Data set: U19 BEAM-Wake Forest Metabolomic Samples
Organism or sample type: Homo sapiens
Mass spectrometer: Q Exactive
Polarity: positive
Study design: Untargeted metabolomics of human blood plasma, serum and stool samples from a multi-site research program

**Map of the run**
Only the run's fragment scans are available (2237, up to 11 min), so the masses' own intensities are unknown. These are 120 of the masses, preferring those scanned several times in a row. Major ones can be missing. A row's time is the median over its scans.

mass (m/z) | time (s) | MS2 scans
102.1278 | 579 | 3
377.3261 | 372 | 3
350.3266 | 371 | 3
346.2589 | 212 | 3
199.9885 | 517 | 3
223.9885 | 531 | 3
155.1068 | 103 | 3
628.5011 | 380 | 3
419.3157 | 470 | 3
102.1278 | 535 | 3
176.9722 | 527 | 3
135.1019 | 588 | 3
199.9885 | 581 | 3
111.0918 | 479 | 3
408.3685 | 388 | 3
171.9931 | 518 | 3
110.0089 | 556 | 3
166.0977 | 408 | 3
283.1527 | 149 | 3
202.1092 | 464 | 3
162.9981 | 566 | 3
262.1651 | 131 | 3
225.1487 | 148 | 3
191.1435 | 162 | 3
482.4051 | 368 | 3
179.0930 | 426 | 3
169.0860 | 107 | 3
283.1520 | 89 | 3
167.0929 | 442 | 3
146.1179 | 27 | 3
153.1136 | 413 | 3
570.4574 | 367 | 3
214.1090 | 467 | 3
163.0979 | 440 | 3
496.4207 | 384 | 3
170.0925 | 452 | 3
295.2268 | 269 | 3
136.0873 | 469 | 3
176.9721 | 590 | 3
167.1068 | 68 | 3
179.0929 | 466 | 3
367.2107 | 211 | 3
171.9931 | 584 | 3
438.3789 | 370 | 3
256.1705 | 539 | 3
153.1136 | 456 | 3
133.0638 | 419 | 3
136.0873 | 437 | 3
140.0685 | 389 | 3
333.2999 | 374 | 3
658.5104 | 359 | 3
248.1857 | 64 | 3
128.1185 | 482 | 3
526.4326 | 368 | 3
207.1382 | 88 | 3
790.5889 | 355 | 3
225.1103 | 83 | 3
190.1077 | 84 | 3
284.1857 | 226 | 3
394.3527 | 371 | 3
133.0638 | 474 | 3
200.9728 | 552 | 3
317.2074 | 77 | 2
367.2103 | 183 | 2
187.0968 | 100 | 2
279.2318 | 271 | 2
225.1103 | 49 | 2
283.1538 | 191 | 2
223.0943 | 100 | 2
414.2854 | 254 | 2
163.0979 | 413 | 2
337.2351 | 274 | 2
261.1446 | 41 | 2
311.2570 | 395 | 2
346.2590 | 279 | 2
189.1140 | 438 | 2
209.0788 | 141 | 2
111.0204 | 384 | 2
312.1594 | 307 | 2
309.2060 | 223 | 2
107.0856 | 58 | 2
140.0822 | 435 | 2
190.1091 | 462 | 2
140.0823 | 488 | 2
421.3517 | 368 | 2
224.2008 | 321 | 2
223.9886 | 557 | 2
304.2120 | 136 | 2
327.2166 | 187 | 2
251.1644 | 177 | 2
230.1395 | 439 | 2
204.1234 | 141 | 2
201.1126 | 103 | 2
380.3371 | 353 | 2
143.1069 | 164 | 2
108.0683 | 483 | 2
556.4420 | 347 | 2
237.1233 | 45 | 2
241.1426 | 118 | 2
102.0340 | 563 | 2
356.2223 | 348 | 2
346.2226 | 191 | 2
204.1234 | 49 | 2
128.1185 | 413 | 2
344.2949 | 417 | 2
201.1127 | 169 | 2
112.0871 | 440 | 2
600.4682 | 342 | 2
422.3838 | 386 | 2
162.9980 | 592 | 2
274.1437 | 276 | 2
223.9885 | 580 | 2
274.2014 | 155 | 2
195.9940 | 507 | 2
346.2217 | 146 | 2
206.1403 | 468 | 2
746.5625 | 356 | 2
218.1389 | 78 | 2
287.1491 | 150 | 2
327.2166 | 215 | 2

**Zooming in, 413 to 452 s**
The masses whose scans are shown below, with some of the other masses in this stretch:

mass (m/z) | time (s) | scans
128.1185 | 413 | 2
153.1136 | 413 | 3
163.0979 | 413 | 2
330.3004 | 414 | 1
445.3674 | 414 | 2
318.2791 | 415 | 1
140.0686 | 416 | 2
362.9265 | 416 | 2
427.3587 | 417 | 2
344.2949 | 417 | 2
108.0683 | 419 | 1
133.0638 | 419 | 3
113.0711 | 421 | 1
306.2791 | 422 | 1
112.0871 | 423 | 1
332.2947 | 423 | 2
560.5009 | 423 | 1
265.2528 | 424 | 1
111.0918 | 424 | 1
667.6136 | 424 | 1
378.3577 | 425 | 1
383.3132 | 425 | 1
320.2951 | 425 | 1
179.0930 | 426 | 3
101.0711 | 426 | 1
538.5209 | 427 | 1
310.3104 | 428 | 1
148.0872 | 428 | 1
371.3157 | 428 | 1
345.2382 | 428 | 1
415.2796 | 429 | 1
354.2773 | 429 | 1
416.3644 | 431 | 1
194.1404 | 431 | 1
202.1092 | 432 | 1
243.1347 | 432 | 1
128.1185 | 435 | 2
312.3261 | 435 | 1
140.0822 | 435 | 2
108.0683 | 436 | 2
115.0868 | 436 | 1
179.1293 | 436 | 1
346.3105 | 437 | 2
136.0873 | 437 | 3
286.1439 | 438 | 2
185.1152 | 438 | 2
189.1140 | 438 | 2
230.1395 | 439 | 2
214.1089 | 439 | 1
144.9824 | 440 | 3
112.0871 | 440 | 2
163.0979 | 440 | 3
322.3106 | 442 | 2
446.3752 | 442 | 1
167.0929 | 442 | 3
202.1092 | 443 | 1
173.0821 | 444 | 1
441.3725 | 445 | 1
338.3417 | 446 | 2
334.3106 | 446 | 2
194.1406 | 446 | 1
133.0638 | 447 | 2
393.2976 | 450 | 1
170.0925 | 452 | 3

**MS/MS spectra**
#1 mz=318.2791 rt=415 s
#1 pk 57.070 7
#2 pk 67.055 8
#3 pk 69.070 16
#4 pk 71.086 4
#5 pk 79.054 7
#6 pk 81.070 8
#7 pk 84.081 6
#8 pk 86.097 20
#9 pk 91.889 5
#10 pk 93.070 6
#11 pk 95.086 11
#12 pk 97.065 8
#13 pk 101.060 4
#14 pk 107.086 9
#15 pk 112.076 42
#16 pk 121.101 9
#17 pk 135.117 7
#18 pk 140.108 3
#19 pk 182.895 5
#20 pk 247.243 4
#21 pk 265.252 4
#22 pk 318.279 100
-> Ion formula C21H36NO+; adduct and structure open. Class: Piperidines.
Peak assignments: 57.070: C4H9+ | 67.055: C5H7+ | 69.070: C5H9+ | 71.086: C5H11+ | 79.054: C6H7+ | 81.070: C6H9+ | 84.081: C5H10N+ | 86.097: C5H12N+ | 93.070: C7H9+ | 95.086: C7H11+ | 97.065: C6H9O+ | 107.086: C8H11+ | 112.076: C6H10NO+ | 121.101: C9H13+ (loss of C12H23NO) | 135.117: C10H15+ (loss of C11H21NO) | 140.108: C8H14NO+ (loss of C13H22) | 247.243: C18H31+ (loss of C3H5NO) | 318.279: C21H36NO+ (precursor)

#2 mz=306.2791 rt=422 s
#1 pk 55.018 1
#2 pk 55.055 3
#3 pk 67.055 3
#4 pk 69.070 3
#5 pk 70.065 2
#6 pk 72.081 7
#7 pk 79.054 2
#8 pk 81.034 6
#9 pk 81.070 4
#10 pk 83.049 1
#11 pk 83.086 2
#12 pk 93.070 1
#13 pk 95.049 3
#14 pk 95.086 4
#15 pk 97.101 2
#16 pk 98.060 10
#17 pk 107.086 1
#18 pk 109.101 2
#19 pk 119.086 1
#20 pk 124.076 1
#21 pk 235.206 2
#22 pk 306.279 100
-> A weak lead: FA 16:2 amide of pyrrolidine, C20H35NO, [M+H]+.
Peak assignments: 55.018: C3H3O+ | 55.055: C4H7+ | 67.055: C5H7+ | 69.070: C5H9+ | 70.065: C4H8N+ | 72.081: C4H10N+ | 79.054: C6H7+ | 81.034: C5H5O+ | 81.070: C6H9+ | 83.049: C5H7O+ | 83.086: C6H11+ | 93.070: C7H9+ | 95.049: C6H7O+ | 95.086: C7H11+ | 97.101: C7H13+ | 98.060: C5H8NO+ | 107.086: C8H11+ (loss of C12H25NO) | 109.101: C8H13+ (loss of C12H23NO) | 119.086: C9H11+ (loss of C11H25NO) | 124.076: C7H10NO+ (loss of C13H26) | 235.206: C16H27O+ (loss of C4H9N) | 306.279: C20H36NO+ (precursor)

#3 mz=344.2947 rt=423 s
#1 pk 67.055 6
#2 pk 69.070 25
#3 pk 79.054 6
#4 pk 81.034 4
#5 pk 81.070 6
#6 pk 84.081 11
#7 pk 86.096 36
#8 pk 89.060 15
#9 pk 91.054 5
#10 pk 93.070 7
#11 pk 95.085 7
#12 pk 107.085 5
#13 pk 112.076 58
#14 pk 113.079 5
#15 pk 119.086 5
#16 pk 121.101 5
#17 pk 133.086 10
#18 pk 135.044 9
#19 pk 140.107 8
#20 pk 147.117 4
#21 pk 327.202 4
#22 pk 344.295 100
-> Likely the lipid FA 18:4 amide of piperidine (C23H37NO, [M+H]+).
Peak assignments: 67.055: C5H7+ | 69.070: C5H9+ | 79.054: C6H7+ | 81.034: C5H5O+ | 81.070: C6H9+ | 84.081: C5H10N+ | 86.096: C5H12N+ | 91.054: C7H7+ | 93.070: C7H9+ | 95.085: C7H11+ | 107.085: C8H11+ | 112.076: C6H10NO+ | 119.086: C9H11+ | 121.101: C9H13+ | 140.107: C8H14NO+ | 147.117: C11H15+ (loss of C12H23NO) | 344.295: C23H38NO+ (precursor)

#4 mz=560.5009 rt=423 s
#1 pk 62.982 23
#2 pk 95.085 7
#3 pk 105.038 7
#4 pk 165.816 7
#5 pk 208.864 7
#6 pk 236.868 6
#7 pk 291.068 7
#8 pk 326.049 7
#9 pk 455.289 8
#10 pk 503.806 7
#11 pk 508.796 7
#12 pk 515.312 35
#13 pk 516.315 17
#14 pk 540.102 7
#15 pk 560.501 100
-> Ion formula C34H67NNaO3+; adduct and structure open. This ion alone may not settle the call.

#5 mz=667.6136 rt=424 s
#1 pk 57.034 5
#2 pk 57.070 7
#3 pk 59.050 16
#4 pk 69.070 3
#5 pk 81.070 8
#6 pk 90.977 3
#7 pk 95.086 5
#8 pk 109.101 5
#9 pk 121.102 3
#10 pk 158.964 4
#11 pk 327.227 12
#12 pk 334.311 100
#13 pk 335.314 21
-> Tentative composition C44H79N2O2+. This ion alone may not settle the call.
Peak assignments: 57.034: C3H5O+ | 57.070: C4H9+ | 59.050: C3H7O+ | 81.070: C6H9+ | 95.086: C7H11+ | 109.101: C8H13+ | 334.311: C22H40NO+

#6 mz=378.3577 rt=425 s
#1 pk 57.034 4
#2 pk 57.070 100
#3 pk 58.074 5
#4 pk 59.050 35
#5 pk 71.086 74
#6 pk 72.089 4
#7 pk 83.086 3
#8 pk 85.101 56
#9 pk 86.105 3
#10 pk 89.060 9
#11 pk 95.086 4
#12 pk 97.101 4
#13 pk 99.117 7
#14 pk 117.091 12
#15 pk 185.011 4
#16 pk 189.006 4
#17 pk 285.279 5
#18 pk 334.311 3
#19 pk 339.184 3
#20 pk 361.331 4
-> Tentatively 1-[1-(1-dodecoxypropan-2-yloxy)propan-2-yloxy]propan-2-ol, CCCCCCCCCCCCOCC(C)OCC(C)OCC(C)O or a related isomer (C21H44O4, [M+NH4]+). Class: Organooxygen compounds.
Peak assignments: 57.070: C4H9+ | 59.050: C3H7O+ | 71.086: C5H11+ | 85.101: C6H13+ | 95.086: C7H11+ | 97.101: C7H13+ | 99.117: C7H15+ | 117.091: C6H13O2+ | 285.279: C18H37O2+

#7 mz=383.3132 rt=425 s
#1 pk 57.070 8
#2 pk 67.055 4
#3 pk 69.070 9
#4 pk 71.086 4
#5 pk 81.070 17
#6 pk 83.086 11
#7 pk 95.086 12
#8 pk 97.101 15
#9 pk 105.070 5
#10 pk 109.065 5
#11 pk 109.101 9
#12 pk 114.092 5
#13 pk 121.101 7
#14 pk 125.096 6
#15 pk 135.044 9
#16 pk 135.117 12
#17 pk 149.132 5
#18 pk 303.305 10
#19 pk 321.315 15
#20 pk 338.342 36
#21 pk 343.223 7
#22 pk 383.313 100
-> Comes out with scan 6, and together they fit one molecule, C21H44O4, as [M+NH4]+ there and [M+Na]+ here. From this scan alone: By mass alone: 149.132 C11H17+, 135.117 C10H15+, 125.096 C8H13O+, 121.101 C9H13+, 114.092 C6H12NO+, 109.101 C8H13+, 109.065 C7H9O+, 105.070 C8H9+, 97.101 C7H13+, 95.086 C7H11+, 83.086 C6H11+, 81.070 C6H9+, 71.086 C5H11+, 69.070 C5H9+, 67.055 C5H7+, 57.070 C4H9+. No confident formula. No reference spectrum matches.

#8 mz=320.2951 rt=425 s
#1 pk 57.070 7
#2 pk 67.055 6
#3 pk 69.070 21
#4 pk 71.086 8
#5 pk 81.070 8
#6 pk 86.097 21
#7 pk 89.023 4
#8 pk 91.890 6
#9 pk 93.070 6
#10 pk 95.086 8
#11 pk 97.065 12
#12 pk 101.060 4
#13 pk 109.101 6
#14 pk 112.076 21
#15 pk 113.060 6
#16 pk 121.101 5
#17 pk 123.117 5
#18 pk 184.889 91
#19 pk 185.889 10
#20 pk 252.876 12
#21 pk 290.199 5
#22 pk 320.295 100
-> Tentative composition C21H38NO+.

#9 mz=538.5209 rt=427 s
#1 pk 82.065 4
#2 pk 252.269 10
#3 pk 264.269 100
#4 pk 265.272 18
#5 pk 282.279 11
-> Cer 18:1;O2/16:0, C34H67NO3, [M+H]+; ceramide by its class-specific fragments. Double-bond positions are not determined.
Peak assignments: 252.269: C17H34N+ | 264.269: C18H34N+ | 282.279: C18H36NO+

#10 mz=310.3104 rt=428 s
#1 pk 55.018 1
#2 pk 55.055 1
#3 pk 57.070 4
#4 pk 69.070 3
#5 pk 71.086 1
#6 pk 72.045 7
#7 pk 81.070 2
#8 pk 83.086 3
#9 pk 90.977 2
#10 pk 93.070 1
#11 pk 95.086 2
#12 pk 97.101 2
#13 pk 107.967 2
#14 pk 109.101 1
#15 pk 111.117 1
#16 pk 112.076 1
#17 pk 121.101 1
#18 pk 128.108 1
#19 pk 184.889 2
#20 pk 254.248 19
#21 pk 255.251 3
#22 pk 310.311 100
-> Ion formula C20H40NO+; adduct and structure open.
Peak assignments: 55.018: C3H3O+ | 55.055: C4H7+ | 57.070: C4H9+ | 69.070: C5H9+ | 71.086: C5H11+ | 72.045: C3H6NO+ | 81.070: C6H9+ | 83.086: C6H11+ | 93.070: C7H9+ | 95.086: C7H11+ | 97.101: C7H13+ | 109.101: C8H13+ | 111.117: C8H15+ (loss of C12H25NO) | 112.076: C6H10NO+ (loss of C14H30) | 121.101: C9H13+ | 128.108: C7H14NO+ (loss of C13H26) | 254.248: C16H32NO+ (loss of C4H8) | 310.311: C20H40NO+ (precursor)

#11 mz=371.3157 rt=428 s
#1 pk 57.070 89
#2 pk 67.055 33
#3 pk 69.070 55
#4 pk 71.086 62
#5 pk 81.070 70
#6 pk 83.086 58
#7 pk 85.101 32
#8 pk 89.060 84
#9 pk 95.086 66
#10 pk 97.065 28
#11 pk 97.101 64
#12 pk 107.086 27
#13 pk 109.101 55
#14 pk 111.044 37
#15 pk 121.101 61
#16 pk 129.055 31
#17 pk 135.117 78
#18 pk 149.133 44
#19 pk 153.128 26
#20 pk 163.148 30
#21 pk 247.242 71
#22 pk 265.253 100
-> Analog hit: Methyl 12-hydroxyoctadecanoate | CCCCCCC(O)CCCCCCCCCCC(=O)OC | [M+H]+ | delta +56.0262 | +C3H4O. Ion C22H43O4+, neutral C22H42O4. The link is tentative.
Peak assignments: 57.070: C4H9+ | 67.055: C5H7+ | 69.070: C5H9+ | 71.086: C5H11+ | 81.070: C6H9+ | 83.086: C6H11+ | 85.101: C6H13+ | 95.086: C7H11+ | 97.065: C6H9O+ | 97.101: C7H13+ | 107.086: C8H11+ | 109.101: C8H13+ | 121.101: C9H13+ | 135.117: C10H15+ | 149.133: C11H17+ | 153.128: C10H17O+ | 163.148: C12H19+ | 265.253: C18H33O+ (loss of C4H10O3)

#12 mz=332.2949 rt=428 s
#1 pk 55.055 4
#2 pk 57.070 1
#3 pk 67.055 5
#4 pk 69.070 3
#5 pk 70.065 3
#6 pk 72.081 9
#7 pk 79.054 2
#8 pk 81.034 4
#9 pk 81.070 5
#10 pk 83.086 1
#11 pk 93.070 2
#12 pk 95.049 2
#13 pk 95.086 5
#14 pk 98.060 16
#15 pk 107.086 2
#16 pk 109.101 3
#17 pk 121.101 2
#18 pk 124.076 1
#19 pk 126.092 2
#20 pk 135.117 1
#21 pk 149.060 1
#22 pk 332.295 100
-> A weak lead: FA 18:3 amide of pyrrolidine, C22H37NO, [M+H]+.
Peak assignments: 55.055: C4H7+ | 57.070: C4H9+ | 67.055: C5H7+ | 69.070: C5H9+ | 70.065: C4H8N+ | 72.081: C4H10N+ | 79.054: C6H7+ | 81.034: C5H5O+ | 81.070: C6H9+ | 83.086: C6H11+ | 93.070: C7H9+ | 95.049: C6H7O+ | 95.086: C7H11+ | 98.060: C5H8NO+ | 107.086: C8H11+ | 109.101: C8H13+ | 121.101: C9H13+ | 124.076: C7H10NO+ | 126.092: C7H12NO+ | 135.117: C10H15+ (loss of C12H23NO) | 332.295: C22H38NO+ (precursor)

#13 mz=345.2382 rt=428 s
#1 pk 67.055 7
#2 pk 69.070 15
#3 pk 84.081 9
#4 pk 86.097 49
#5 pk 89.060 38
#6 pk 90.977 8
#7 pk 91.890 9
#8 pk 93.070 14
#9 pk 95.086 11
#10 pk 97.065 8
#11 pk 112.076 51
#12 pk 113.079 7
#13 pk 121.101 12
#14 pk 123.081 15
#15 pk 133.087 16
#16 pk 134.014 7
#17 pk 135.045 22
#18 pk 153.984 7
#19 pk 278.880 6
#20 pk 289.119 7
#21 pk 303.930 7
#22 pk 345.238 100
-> By mass alone: 133.087 C6H13O3+, 123.081 C8H11O+, 121.101 C9H13+, 112.076 C6H10NO+, 97.065 C6H9O+, 95.086 C7H11+, 93.070 C7H9+, 89.060 C4H9O2+, 86.097 C5H12N+, 84.081 C5H10N+, 69.070 C5H9+, 67.055 C5H7+. Formula candidates: C17H33N2O5+ 0.43. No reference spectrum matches.

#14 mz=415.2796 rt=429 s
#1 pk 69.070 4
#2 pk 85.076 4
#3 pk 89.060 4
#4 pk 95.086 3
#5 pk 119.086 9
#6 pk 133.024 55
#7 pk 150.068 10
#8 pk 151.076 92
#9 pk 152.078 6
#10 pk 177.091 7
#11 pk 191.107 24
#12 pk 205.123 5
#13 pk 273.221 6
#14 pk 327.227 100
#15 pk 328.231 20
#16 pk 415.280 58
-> Comes out with scan 11, and the two masses fit one molecule, C22H42O4, as [M+H]+ there and [M+2Na-H]+ here. Without that clue: By mass alone: 151.076 C9H11O2+, 119.086 C9H11+. No confident formula. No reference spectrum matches.

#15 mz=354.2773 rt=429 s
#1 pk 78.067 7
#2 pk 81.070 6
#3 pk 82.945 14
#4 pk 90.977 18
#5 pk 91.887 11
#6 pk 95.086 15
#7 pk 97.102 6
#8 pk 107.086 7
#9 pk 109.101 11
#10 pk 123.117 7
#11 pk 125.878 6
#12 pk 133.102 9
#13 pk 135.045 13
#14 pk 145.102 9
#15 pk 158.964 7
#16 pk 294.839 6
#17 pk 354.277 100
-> Ion formula C22H37NNaO+; adduct and structure open. This ion alone may not settle the call.

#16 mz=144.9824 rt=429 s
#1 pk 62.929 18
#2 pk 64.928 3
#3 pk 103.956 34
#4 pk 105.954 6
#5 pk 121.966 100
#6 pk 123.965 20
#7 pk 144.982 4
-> Reads as inorganic or metal-containing ion.

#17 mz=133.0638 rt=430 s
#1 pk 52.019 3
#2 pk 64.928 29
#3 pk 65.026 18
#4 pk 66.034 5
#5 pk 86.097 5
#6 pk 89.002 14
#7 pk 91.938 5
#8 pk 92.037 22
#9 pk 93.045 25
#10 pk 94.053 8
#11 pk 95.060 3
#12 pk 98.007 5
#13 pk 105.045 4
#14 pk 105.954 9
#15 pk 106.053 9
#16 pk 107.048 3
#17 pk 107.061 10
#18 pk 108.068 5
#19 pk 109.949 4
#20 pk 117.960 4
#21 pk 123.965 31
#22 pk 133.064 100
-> Neutral losses: HCN to 106.053. By mass alone: 105.045 C6H5N2+, 93.045 C5H5N2+, 86.097 C5H12N+, 66.034 C4H4N+. No confident formula. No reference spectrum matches.

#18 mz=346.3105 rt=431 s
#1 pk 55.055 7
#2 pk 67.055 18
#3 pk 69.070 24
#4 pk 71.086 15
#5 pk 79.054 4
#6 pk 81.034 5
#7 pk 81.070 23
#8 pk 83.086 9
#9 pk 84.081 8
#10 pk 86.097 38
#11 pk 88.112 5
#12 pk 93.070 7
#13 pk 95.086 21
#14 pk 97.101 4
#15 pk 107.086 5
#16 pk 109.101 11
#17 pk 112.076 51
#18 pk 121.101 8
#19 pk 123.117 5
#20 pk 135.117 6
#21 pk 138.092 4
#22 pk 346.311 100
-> Likely formula C23H39NO ([M+H]+, ion C23H40NO+). Class: Piperidines.
Peak assignments: 55.055: C4H7+ | 67.055: C5H7+ | 69.070: C5H9+ | 71.086: C5H11+ | 79.054: C6H7+ | 81.034: C5H5O+ | 81.070: C6H9+ | 83.086: C6H11+ | 84.081: C5H10N+ | 86.097: C5H12N+ | 88.112: C5H14N+ | 93.070: C7H9+ | 95.086: C7H11+ | 97.101: C7H13+ | 107.086: C8H11+ | 109.101: C8H13+ | 112.076: C6H10NO+ | 121.101: C9H13+ | 123.117: C9H15+ | 135.117: C10H15+ | 138.092: C8H12NO+ | 346.311: C23H40NO+ (precursor)

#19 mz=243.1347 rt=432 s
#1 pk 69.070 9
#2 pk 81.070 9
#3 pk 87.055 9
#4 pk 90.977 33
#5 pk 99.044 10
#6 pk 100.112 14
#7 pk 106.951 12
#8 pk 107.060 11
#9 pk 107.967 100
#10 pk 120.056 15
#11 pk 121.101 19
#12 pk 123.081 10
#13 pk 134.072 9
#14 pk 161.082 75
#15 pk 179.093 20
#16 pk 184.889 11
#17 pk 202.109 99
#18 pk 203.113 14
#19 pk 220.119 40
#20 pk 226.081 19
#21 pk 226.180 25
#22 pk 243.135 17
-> Tentative composition C12H15N6+. This ion alone may not settle the call. Much of the strong signal is not assigned to this ion.

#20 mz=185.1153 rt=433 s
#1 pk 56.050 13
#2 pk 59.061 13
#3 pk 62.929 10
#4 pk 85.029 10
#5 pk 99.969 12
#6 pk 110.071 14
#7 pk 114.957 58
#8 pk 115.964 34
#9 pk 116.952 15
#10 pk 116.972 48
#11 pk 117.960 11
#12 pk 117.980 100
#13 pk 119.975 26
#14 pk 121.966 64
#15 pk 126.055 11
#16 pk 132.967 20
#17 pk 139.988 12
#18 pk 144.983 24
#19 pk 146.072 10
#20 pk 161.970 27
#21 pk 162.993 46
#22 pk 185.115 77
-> By mass alone: 126.055 C6H8NO2+, 110.071 C5H8N3+. No confident formula. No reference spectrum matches.

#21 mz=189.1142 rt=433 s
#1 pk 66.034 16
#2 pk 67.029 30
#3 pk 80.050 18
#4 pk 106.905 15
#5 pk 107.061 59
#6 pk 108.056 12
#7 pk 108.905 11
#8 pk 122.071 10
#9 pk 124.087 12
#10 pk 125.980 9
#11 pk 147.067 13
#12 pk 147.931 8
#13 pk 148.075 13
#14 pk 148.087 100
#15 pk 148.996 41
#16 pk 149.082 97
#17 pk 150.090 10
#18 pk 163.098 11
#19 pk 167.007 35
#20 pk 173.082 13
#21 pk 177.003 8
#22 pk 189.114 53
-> Tentative composition C10H13N4+.
Peak assignments: 66.034: C4H4N+ (loss of C6H9N3) | 67.029: C3H3N2+ (loss of C7H10N2) | 80.050: C5H6N+ (loss of C5H7N3) | 107.061: C6H7N2+ (loss of C4H6N2) | 108.056: C5H6N3+ (loss of C5H7N) | 122.071: C6H8N3+ (loss of C4H5N) | 124.087: C6H10N3+ (loss of C4H3N) | 147.067: C7H7N4+ (loss of C3H6) | 148.075: C7H8N4+• | 148.087: C8H10N3+ (loss of C2H3N) | 149.082: C7H9N4+ (loss of C3H4) | 163.098: C8H11N4+ (loss of C2H2) | 173.082: C9H9N4+ (loss of CH4) | 189.114: C10H13N4+ (precursor)

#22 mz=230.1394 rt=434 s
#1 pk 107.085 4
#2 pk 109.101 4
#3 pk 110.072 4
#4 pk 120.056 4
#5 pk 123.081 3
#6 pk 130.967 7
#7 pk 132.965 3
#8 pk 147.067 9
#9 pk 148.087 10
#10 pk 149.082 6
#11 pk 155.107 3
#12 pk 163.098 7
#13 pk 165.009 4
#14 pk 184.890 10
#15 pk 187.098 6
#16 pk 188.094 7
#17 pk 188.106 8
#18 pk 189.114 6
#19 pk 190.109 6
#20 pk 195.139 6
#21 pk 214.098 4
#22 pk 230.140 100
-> Tentative composition C12H16N5+. A better scan would help confirm this.
Peak assignments: 107.085: C8H11+ (loss of C4H5N5) | 109.101: C8H13+ (loss of C4H3N5) | 110.072: C5H8N3+ (loss of C7H8N2) | 120.056: C6H6N3+ (loss of C6H10N2) | 147.067: C7H7N4+ (loss of C5H9N) | 148.087: C8H10N3+ (loss of C4H6N2) | 149.082: C7H9N4+ (loss of C5H7N) | 163.098: C8H11N4+ (loss of C4H5N) | 187.098: C10H11N4+ (loss of C2H5N) | 188.094: C9H10N5+ (loss of C3H6) | 188.106: C10H12N4+• | 189.114: C10H13N4+ (loss of C2H3N) | 190.109: C9H12N5+ (loss of C3H4) | 230.140: C12H16N5+ (precursor)

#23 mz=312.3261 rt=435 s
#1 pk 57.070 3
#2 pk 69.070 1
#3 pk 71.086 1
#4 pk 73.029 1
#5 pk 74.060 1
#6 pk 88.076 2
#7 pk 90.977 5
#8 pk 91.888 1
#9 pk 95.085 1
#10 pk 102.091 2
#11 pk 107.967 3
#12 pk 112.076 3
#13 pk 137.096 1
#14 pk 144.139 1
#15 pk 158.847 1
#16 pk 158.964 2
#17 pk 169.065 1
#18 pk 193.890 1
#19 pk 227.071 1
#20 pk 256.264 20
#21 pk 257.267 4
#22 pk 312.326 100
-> Likely formula C20H41NO ([M+H]+, ion C20H42NO+).
Peak assignments: 57.070: C4H9+ | 69.070: C5H9+ | 71.086: C5H11+ | 74.060: C3H8NO+ | 88.076: C4H10NO+ | 95.085: C7H11+ | 102.091: C5H12NO+ | 144.139: C8H18NO+ (loss of C12H24) | 256.264: C16H34NO+ (loss of C4H8) | 312.326: C20H42NO+ (precursor)
Structure candidates for C20H41NO [M+H]+, most likely first: N-butylhexadecanamide, CCCCCCCCCCCCCCCC(=O)NCCCC 0.38 | other 0.62

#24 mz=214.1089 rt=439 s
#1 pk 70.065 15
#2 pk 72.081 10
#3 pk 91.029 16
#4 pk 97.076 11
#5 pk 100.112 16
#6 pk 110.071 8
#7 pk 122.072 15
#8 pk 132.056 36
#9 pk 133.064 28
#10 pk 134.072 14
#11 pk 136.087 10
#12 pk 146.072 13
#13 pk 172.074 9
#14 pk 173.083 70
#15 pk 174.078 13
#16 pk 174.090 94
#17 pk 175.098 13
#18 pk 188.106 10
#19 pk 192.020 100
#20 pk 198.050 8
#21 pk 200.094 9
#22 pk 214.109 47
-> Tentative composition C11H12N5+.
Peak assignments: 70.065: C4H8N+ (loss of C7H4N4) | 91.029: C5H3N2+ (loss of C6H9N3) | 97.076: C5H9N2+ (loss of C6H3N3) | 110.071: C5H8N3+ (loss of C6H4N2) | 122.072: C6H8N3+ (loss of C5H4N2) | 132.056: C7H6N3+ (loss of C4H6N2) | 133.064: C7H7N3+• | 134.072: C7H8N3+ (loss of C4H4N2) | 136.087: C7H10N3+ (loss of C4H2N2) | 146.072: C8H8N3+ (loss of C3H4N2) | 173.083: C9H9N4+ (loss of C2H3N) | 174.078: C8H8N5+ (loss of C3H4) | 174.090: C9H10N4+• | 175.098: C9H11N4+ (loss of C2HN) | 200.094: C10H10N5+ (loss of CH2) | 214.109: C11H12N5+ (precursor)

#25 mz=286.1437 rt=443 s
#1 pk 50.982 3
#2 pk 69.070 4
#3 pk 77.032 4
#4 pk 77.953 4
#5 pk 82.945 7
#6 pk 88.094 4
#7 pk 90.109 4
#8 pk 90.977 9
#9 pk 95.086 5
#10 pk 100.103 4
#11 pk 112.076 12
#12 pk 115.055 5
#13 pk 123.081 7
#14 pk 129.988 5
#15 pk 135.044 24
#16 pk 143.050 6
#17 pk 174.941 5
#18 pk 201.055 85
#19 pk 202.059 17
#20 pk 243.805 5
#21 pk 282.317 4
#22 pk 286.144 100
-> [M+H]+ of C17H19NO3, probably Piperine, O=C(C=CC=Cc1ccc2c(c1)OCO2)N1CCCCC1. Class: Benzodioxoles. A better scan would help confirm this.
Peak assignments: 69.070: C5H9+ | 95.086: C7H11+ (loss of C10H9NO3) | 112.076: C6H10NO+ (piece *C(=O)N1CCCCC1) | 115.055: C9H7+ (loss of C8H13NO3) | 123.081: C8H11O+ (loss of C9H9NO2) | 135.044: C8H7O2+ (loss of C9H13NO) | 201.055: C12H9O3+ (piece *C(=O)C=CC=Cc1ccc2c(c1)OCO2) | 286.144: C17H20NO3+ (precursor)
Structure candidates for C17H19NO3 [M+H]+, most likely first: Piperine, O=C(C=CC=Cc1ccc2c(c1)OCO2)N1CCCCC1 0.87 | other 0.13

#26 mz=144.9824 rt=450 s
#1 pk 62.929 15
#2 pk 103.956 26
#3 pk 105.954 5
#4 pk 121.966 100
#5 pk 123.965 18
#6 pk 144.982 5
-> Reads as inorganic or metal-containing ion.

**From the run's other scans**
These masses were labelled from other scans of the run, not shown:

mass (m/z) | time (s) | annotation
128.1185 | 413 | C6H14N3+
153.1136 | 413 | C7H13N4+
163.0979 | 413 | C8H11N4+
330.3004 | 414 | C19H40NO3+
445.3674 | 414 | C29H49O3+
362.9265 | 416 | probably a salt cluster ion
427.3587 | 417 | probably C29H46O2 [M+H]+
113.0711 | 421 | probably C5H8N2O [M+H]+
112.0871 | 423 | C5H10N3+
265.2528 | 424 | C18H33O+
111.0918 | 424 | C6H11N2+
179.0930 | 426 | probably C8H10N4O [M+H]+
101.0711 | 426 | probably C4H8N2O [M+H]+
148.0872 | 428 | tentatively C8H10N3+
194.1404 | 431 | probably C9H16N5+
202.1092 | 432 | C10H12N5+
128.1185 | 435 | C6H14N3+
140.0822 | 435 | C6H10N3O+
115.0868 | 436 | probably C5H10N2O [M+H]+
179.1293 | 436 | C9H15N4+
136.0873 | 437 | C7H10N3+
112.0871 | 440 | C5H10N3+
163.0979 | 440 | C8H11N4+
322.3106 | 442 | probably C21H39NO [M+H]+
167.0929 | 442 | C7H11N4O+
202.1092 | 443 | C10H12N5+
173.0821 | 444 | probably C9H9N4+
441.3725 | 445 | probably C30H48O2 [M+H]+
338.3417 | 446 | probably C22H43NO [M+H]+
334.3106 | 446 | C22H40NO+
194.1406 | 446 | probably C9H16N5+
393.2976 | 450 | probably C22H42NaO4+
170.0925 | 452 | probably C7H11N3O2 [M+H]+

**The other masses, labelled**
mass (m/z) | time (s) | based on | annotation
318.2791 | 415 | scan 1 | C21H36NO+
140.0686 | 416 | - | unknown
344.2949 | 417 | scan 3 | likely FA 18:4 amide of piperidine, C23H37NO [M+H]+
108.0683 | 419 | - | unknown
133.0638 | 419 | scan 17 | unknown
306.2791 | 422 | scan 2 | tentatively FA 16:2 amide of pyrrolidine, C20H35NO [M+H]+
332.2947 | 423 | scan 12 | tentatively FA 18:3 amide of pyrrolidine, C22H37NO [M+H]+
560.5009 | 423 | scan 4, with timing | probably [M+Na]+ of the molecule that gives 538.5209 (Cer 18:1;O2/16:0)
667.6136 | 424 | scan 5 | tentatively C44H79N2O2+
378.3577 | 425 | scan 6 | tentatively 1-[1-(1-dodecoxypropan-2-yloxy)propan-2-yloxy]propan-2-ol or an isomer, C21H44O4 [M+NH4]+, usually a lab contaminant
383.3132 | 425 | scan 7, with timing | probably [M+Na]+ of the molecule that gives 378.3577 (C21H44O4), usually a lab contaminant
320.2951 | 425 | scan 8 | tentatively C21H38NO+
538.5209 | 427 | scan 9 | Cer 18:1;O2/16:0, C34H67NO3 [M+H]+
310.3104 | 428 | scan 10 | C20H40NO+
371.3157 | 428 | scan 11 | probably C22H42O4 [M+H]+
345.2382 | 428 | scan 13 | unknown
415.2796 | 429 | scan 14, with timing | probably [M+2Na-H]+ of the molecule that gives 371.3157 (C22H42O4)
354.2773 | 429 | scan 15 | probably C22H37NNaO+
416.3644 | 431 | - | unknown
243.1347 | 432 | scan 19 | tentatively C12H15N6+ (the spectrum may be mixed)
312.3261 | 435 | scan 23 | probably C20H41NO [M+H]+
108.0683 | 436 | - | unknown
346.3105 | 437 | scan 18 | probably C23H39NO [M+H]+
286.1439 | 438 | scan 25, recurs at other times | likely Piperine, C17H19NO3 [M+H]+ (perhaps background, or a peak's tail)
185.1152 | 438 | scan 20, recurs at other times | unknown (perhaps background, or a peak's tail)
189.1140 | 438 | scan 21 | tentatively C10H13N4+
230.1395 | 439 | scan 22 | tentatively C12H16N5+
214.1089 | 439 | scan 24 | tentatively C11H12N5+
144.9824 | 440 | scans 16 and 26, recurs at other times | probably an inorganic or metal-containing ion (perhaps background, or a peak's tail)
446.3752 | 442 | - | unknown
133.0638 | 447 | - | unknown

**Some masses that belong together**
- At 425 s, 2 masses probably come from one molecule, tentatively 1-[1-(1-dodecoxypropan-2-yloxy)propan-2-yloxy]propan-2-ol or an isomer (C21H44O4), usually a lab contaminant: 378.3577 [M+NH4]+ and 383.3132 [M+Na]+.
- At 427 s, 2 masses probably come from one molecule, Cer 18:1;O2/16:0 (C34H67NO3): 538.5209 [M+H]+ and 560.5009 [M+Na]+.
- At 428 s, 2 masses probably come from one molecule, C22H42O4: 371.3157 [M+H]+ and 415.2796 [M+2Na-H]+.